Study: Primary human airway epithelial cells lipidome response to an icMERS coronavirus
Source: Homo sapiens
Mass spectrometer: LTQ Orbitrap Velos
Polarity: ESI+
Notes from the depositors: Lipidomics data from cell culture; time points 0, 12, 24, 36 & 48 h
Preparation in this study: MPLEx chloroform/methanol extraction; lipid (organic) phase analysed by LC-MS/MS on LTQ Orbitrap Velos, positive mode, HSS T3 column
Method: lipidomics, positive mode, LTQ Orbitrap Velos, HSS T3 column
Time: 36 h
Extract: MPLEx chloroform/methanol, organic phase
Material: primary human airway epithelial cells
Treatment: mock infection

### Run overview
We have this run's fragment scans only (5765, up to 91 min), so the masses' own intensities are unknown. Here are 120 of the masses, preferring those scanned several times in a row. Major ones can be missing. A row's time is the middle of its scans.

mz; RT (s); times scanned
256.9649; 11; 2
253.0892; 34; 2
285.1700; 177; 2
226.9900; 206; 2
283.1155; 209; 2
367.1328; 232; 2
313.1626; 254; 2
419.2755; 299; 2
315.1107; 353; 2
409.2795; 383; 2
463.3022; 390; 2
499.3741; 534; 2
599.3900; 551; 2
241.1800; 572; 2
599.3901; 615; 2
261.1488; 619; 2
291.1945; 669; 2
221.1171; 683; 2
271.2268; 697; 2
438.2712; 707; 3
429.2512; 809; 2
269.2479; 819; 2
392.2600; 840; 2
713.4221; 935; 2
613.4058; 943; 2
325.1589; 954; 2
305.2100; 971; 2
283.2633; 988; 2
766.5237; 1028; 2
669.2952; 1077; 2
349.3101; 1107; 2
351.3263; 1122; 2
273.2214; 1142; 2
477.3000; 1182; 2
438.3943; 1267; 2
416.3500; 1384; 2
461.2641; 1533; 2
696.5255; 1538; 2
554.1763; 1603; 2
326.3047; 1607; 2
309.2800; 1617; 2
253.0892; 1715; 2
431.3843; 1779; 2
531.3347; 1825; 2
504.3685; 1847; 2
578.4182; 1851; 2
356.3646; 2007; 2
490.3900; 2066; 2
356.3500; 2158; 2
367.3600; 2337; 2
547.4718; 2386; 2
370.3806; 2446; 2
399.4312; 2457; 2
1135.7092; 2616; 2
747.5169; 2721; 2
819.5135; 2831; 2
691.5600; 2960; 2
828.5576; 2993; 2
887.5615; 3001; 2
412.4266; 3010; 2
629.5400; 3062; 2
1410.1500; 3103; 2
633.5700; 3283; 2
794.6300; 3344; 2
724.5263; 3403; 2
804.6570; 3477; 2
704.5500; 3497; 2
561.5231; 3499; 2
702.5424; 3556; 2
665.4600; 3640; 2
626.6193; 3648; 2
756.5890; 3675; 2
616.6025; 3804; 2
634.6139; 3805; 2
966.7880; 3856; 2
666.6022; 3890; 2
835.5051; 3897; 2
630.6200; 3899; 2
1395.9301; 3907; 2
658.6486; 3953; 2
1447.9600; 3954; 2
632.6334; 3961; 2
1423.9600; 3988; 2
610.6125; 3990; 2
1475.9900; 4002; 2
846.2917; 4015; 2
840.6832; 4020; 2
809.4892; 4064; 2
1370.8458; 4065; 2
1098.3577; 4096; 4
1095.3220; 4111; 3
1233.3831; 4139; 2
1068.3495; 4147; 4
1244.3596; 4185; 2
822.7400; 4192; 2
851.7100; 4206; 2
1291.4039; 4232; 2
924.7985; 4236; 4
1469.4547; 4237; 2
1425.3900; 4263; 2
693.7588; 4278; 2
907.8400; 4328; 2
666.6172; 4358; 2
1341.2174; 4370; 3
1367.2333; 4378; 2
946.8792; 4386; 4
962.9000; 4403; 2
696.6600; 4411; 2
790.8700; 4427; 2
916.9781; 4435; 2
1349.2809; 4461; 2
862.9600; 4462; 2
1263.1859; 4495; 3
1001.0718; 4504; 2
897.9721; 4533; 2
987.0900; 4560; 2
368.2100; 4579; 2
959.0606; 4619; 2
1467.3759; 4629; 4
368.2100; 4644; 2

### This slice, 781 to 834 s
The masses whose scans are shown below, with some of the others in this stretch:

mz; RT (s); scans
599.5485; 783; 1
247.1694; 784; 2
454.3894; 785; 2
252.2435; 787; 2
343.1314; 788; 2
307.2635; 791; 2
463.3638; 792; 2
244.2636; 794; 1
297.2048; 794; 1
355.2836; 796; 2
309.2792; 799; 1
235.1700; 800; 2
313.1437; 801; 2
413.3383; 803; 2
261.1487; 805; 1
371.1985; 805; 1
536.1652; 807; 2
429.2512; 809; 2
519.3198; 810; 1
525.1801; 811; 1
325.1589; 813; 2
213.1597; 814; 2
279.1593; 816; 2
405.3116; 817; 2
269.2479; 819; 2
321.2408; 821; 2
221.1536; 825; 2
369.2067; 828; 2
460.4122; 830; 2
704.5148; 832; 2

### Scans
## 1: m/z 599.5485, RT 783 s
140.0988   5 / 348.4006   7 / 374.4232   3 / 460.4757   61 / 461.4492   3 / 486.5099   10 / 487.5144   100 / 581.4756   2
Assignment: Reads as inorganic or metal-containing ion. This scan alone may not settle the call.

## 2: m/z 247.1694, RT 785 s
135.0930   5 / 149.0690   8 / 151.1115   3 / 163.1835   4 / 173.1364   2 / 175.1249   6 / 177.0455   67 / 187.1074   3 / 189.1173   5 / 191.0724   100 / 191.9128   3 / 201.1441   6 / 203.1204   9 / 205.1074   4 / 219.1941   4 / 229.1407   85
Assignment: Composition C16H23O2+; not identified further. This scan alone may not settle the call. Some main peaks are unassigned, so the spectrum may be mixed.

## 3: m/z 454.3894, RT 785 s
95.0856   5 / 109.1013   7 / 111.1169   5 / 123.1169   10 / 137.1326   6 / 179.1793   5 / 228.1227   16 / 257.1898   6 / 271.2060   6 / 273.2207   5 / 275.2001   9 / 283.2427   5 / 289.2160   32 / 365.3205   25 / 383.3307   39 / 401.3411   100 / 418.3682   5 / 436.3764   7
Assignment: Ion formula probably C27H52NO4+.
Annotated peaks: m/z 95.0856 C7H11+ | m/z 109.1013 C8H13+ | m/z 111.1169 C8H15+ | m/z 123.1169 C9H15+ | m/z 137.1326 C10H17+ | m/z 179.1793 C13H23+ | m/z 228.1227 C11H18NO4+ | m/z 365.3205 C27H41+ | m/z 383.3307 C27H43O+ | m/z 401.3411 C27H45O2+ | m/z 418.3682 C27H48NO2+ | m/z 436.3764 C27H50NO3+

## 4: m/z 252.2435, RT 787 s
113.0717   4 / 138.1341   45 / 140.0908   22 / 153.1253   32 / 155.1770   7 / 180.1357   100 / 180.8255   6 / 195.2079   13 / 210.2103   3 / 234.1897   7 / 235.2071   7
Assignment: Composition C15H30N3+; not identified further. This scan alone may not settle the call. Some main peaks are unassigned, so the spectrum may be mixed.

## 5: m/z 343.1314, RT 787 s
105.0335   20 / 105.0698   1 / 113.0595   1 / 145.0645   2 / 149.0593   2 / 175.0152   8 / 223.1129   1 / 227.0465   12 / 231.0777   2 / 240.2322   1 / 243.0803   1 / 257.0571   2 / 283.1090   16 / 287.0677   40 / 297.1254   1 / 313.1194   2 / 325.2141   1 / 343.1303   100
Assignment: Mass differences fit C4H8 to 287.0677, C2H4O2 to 283.1090. Tentative formulas, best first: C16H24O6P+, score 0.50; C21H20NaO3+, score 0.09.

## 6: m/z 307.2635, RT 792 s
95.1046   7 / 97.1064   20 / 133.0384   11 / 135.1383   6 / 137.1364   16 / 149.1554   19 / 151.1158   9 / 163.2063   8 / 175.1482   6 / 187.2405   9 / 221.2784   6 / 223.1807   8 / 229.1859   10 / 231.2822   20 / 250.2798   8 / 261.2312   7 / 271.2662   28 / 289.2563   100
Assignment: Ion formula probably C20H35O2+.

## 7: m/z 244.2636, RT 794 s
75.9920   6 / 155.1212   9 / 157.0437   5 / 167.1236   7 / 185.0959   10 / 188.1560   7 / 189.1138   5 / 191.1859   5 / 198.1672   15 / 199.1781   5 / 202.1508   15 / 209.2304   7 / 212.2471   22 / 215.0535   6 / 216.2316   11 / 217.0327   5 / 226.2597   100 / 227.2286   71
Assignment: Ion formula probably C15H34NO+. Some main peaks are unassigned, so the spectrum may be mixed.

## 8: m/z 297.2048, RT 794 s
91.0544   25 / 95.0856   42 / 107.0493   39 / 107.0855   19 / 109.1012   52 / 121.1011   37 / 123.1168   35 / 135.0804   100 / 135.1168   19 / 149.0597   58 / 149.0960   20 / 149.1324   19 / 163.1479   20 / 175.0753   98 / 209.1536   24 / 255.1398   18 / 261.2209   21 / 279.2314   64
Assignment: Ion formula probably C17H29O4+.
Ranked candidates for C17H28O4 [M+H]+: 1-O-methyl 2-O-[(4Z)-2,2,5,9-tetramethyldeca-4,8-dienyl], COC(=O)C(=O)OCC(C)(C)CC=C(C)CCC=C(C)C: 8% | COC(=O)OCC=C(C)CCC=C(C)CCC1OC1(C)C: 6% | COC(=O)OCC(C)=CCCC(C)=CCC(C)(C)C(C)=O: 5% | other: 81%
Annotated peaks: m/z 91.0544 C7H7+ | m/z 95.0856 C7H11+ | m/z 107.0493 C7H7O+ | m/z 107.0855 C8H11+ | m/z 109.1012 C8H13+ | m/z 121.1011 C9H13+ | m/z 123.1168 C9H15+ | m/z 135.0804 C9H11O+ | m/z 135.1168 C10H15+ | m/z 149.0597 C9H9O2+ | m/z 149.0960 C10H13O+ | m/z 149.1324 C11H17+ | m/z 163.1479 C12H19+ | m/z 209.1536 C13H21O2+

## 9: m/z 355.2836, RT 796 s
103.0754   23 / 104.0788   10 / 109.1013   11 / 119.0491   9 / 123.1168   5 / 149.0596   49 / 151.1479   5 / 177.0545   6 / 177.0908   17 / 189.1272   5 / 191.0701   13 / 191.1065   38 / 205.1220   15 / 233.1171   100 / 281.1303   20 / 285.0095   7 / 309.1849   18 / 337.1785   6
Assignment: Ion formula probably C21H39O4+. This spectrum alone may not be enough to confirm it.

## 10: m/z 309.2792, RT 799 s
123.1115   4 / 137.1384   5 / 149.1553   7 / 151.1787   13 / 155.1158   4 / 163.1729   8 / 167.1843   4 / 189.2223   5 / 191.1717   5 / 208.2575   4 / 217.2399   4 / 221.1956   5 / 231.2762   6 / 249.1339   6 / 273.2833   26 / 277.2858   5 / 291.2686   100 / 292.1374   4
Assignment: Likely formula C20H36O2 ([M+H]+, ion C20H37O2+).
Annotated peaks: m/z 291.2686 C20H35O+

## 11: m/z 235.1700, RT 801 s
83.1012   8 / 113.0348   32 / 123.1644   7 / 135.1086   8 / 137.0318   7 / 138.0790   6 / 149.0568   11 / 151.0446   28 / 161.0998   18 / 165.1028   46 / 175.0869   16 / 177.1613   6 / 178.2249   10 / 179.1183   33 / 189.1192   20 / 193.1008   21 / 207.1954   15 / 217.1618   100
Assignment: Composition C15H23O2+; not identified further. This scan alone may not settle the call. Some main peaks are unassigned, so the spectrum may be mixed.

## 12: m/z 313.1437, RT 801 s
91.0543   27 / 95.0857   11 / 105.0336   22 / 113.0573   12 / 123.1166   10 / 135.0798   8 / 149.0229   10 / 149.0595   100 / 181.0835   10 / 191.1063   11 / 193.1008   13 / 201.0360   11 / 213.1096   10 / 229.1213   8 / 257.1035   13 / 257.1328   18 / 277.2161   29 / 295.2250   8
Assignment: Likely formula C19H20O4 ([M+H]+, ion C19H21O4+).
Annotated peaks: m/z 91.0543 C7H7+ | m/z 95.0857 C7H11+ | m/z 105.0336 C7H5O+ | m/z 123.1166 C9H15+ | m/z 135.0798 C9H11O+ | m/z 149.0229 C8H5O3+ | m/z 149.0595 C9H9O2+ | m/z 191.1063 C12H15O2+ | m/z 193.1008 C15H13+ | m/z 229.1213 C15H17O2+

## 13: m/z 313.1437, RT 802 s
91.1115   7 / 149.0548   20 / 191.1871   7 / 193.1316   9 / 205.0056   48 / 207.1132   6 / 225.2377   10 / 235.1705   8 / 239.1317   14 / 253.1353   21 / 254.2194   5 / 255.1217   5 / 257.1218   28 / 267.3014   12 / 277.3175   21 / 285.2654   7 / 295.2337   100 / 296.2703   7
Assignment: Composition C19H21O4+; not identified further. This scan alone may not settle the call. Some main peaks are unassigned, so the spectrum may be mixed.

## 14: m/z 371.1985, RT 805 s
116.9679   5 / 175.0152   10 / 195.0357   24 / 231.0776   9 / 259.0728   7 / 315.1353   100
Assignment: Mass differences fit C4H8 to 315.1353. Tentative formulas, best first: C19H32O5P+, score 0.23.

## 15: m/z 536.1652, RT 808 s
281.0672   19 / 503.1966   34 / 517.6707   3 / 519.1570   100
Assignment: Reads as siloxane background ion. This scan alone may not settle the call.

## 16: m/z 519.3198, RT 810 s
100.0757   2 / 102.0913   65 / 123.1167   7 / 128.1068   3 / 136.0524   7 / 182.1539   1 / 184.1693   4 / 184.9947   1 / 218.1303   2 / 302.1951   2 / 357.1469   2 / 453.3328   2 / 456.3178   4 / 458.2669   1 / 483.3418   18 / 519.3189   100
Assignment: Mass differences fit HCl to 483.3418. Fragments with one fitting formula: 123.1167 C9H15+.

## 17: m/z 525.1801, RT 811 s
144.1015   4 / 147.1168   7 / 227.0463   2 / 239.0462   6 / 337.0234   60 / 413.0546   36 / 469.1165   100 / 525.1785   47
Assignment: Ion formula probably C25H35O8P2+.
Ranked candidates for C25H34O8P2 [M+H]+: CC(C)(C)c1ccc(OP2(=O)OCC3(COP(=O)(Oc4ccccc4)OC3)CO2)c(C(C)(C)C)c1 (in silico): 13% | other: 87%
Annotated peaks: m/z 147.1168 C11H15+ | m/z 337.0234 C11H15O8P2+ | m/z 413.0546 C17H19O8P2+ | m/z 469.1165 C21H27O8P2+ | m/z 525.1785 C25H35O8P2+ (precursor)

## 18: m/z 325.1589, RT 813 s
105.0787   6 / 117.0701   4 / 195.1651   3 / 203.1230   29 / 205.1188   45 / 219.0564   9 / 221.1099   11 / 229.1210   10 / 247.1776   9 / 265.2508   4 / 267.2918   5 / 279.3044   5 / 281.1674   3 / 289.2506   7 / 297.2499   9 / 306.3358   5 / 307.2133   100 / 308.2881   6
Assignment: Composition C24H21O+; not identified further. This scan alone may not settle the call. Some main peaks are unassigned, so the spectrum may be mixed.

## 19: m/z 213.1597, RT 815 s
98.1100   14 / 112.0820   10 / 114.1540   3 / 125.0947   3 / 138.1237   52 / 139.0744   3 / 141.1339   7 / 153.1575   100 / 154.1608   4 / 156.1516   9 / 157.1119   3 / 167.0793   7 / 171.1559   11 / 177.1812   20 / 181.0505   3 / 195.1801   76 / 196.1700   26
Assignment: Composition C11H21N2O2+; not identified further. This scan alone may not settle the call. Some main peaks are unassigned, so the spectrum may be mixed.

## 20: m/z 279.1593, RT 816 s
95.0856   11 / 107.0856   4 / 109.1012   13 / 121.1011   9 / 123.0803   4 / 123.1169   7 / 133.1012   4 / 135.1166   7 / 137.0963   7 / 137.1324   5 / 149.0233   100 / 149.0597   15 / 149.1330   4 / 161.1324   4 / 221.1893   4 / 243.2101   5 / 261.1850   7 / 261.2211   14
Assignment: Likely formula C16H22O4 ([M+H]+, ion C16H23O4+). Likely class: Benzene and substituted derivatives. This scan alone may not settle the call.
Annotated peaks: m/z 95.0856 C7H11+ | m/z 109.1012 C8H13+ | m/z 121.1011 C9H13+ | m/z 123.1169 C9H15+ | m/z 135.1166 C10H15+ | m/z 137.0963 C9H13O+ | m/z 137.1324 C10H17+ | m/z 149.0233 C8H5O3+ | m/z 149.0597 C9H9O2+ | m/z 161.1324 C12H17+

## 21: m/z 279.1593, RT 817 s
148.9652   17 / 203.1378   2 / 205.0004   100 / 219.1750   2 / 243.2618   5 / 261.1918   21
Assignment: Ion formula probably C16H23O4+. This scan alone may not settle the call. Some main peaks are unassigned, so the spectrum may be mixed.

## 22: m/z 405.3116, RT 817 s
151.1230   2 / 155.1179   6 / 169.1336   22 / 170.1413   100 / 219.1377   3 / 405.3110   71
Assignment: Tentative formulas, best first: C24H41N2O3+, score 0.69. If right, neutral C24H40N2O3, [M+H]+. Under C24H41N2O3+: fragments: 169.1336 C9H17N2O+, 155.1179 C8H15N2O+.

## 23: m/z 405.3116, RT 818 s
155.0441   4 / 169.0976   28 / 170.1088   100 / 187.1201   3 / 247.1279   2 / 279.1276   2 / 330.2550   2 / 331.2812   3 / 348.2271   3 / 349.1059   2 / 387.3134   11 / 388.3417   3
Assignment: Tentative formulas, best first: C24H41N2O3+, score 0.52. If right, neutral C24H40N2O3, [M+H]+. Under C24H41N2O3+: peaks explained: 169.0976 C8H13N2O2+, 155.0441 C6H7N2O3+.

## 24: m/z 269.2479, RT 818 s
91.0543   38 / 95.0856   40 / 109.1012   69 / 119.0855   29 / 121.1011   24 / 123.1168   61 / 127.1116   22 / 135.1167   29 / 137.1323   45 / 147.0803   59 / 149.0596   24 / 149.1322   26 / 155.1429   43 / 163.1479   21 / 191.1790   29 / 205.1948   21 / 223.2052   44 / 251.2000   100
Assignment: Likely formula C17H32O2 ([M+H]+, ion C17H33O2+). This scan alone may not settle the call.
Annotated peaks: m/z 91.0543 C7H7+ | m/z 95.0856 C7H11+ | m/z 109.1012 C8H13+ | m/z 119.0855 C9H11+ | m/z 121.1011 C9H13+ | m/z 123.1168 C9H15+ | m/z 127.1116 C8H15O+ | m/z 135.1167 C10H15+ | m/z 137.1323 C10H17+ | m/z 155.1429 C10H19O+ | m/z 191.1790 C14H23+ | m/z 205.1948 C15H25+ | m/z 223.2052 C15H27O+

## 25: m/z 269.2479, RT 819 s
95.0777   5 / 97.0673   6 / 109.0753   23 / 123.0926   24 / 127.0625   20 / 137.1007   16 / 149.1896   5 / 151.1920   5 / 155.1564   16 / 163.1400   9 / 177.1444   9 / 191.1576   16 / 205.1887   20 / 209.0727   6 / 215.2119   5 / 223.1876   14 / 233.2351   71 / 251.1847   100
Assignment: Composition C17H33O2+; not identified further. This scan alone may not settle the call. Some main peaks are unassigned, so the spectrum may be mixed.

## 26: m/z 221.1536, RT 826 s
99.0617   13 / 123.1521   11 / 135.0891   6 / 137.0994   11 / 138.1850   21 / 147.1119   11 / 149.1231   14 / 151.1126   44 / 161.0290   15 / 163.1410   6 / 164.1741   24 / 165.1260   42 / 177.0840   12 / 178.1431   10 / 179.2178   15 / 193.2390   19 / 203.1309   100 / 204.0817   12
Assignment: Ion formula probably C14H21O2+. Some main peaks are unassigned, so the spectrum may be mixed.

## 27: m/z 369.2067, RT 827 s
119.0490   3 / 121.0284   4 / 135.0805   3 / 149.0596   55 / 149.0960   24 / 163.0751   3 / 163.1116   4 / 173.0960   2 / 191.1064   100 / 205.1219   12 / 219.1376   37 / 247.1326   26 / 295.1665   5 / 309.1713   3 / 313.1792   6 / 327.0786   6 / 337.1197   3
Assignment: Composition C23H29O4+; not identified further. Likely class: Organooxygen compounds.
Annotated peaks: m/z 149.0596 C9H9O2+ | m/z 149.0960 C10H13O+ | m/z 191.1064 C12H15O2+ | m/z 205.1219 C13H17O2+ | m/z 219.1376 C14H19O2+ | m/z 247.1326 C15H19O3+ | m/z 313.1792 C20H25O3+

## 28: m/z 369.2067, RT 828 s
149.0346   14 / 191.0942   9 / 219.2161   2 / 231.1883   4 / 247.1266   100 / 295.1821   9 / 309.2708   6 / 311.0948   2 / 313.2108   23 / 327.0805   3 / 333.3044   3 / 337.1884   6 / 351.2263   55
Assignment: Composition C23H29O4+; not identified further. This scan alone may not settle the call. Some main peaks are unassigned, so the spectrum may be mixed.

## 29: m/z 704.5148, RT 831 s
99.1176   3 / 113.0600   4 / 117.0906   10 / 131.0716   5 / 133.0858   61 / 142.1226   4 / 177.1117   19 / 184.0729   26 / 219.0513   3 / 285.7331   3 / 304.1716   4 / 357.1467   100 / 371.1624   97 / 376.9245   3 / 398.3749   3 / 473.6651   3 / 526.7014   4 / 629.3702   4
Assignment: Ion formula probably C34H74NO13+.

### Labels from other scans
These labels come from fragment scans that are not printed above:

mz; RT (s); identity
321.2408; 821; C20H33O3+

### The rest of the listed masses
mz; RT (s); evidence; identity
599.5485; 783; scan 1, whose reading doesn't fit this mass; unknown
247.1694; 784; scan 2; probably C16H23O2+ (the spectrum may be mixed)
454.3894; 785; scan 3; tentatively C27H52NO4+
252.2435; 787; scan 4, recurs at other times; probably C15H30N3+ (the spectrum may be mixed) (perhaps background, or a peak's tail)
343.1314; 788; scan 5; unknown
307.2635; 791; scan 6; tentatively C20H35O2+
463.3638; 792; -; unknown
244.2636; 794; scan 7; tentatively C15H34NO+ (the spectrum may be mixed)
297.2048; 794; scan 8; tentatively C17H29O4+
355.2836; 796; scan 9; tentatively C21H39O4+
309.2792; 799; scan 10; probably C20H36O2 [M+H]+
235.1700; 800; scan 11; probably C15H23O2+ (the spectrum may be mixed)
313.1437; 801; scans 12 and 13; probably C19H20O4 [M+H]+
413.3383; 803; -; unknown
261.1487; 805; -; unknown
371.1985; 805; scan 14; unknown
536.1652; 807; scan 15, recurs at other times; probably a siloxane background ion (perhaps background, or a peak's tail)
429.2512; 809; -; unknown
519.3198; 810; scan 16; unknown
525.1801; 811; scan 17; tentatively C25H35O8P2+
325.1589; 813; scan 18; probably C24H21O+ (the spectrum may be mixed)
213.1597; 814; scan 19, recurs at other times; probably C11H21N2O2+ (the spectrum may be mixed) (perhaps background, or a peak's tail)
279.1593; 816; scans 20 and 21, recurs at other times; probably C16H22O4 [M+H]+ (perhaps background, or a peak's tail)
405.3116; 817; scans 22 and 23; unknown
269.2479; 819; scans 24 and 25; probably C17H32O2 [M+H]+
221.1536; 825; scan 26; tentatively C14H21O2+ (the spectrum may be mixed)
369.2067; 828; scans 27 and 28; C23H29O4+
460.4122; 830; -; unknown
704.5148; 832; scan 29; tentatively C34H74NO13+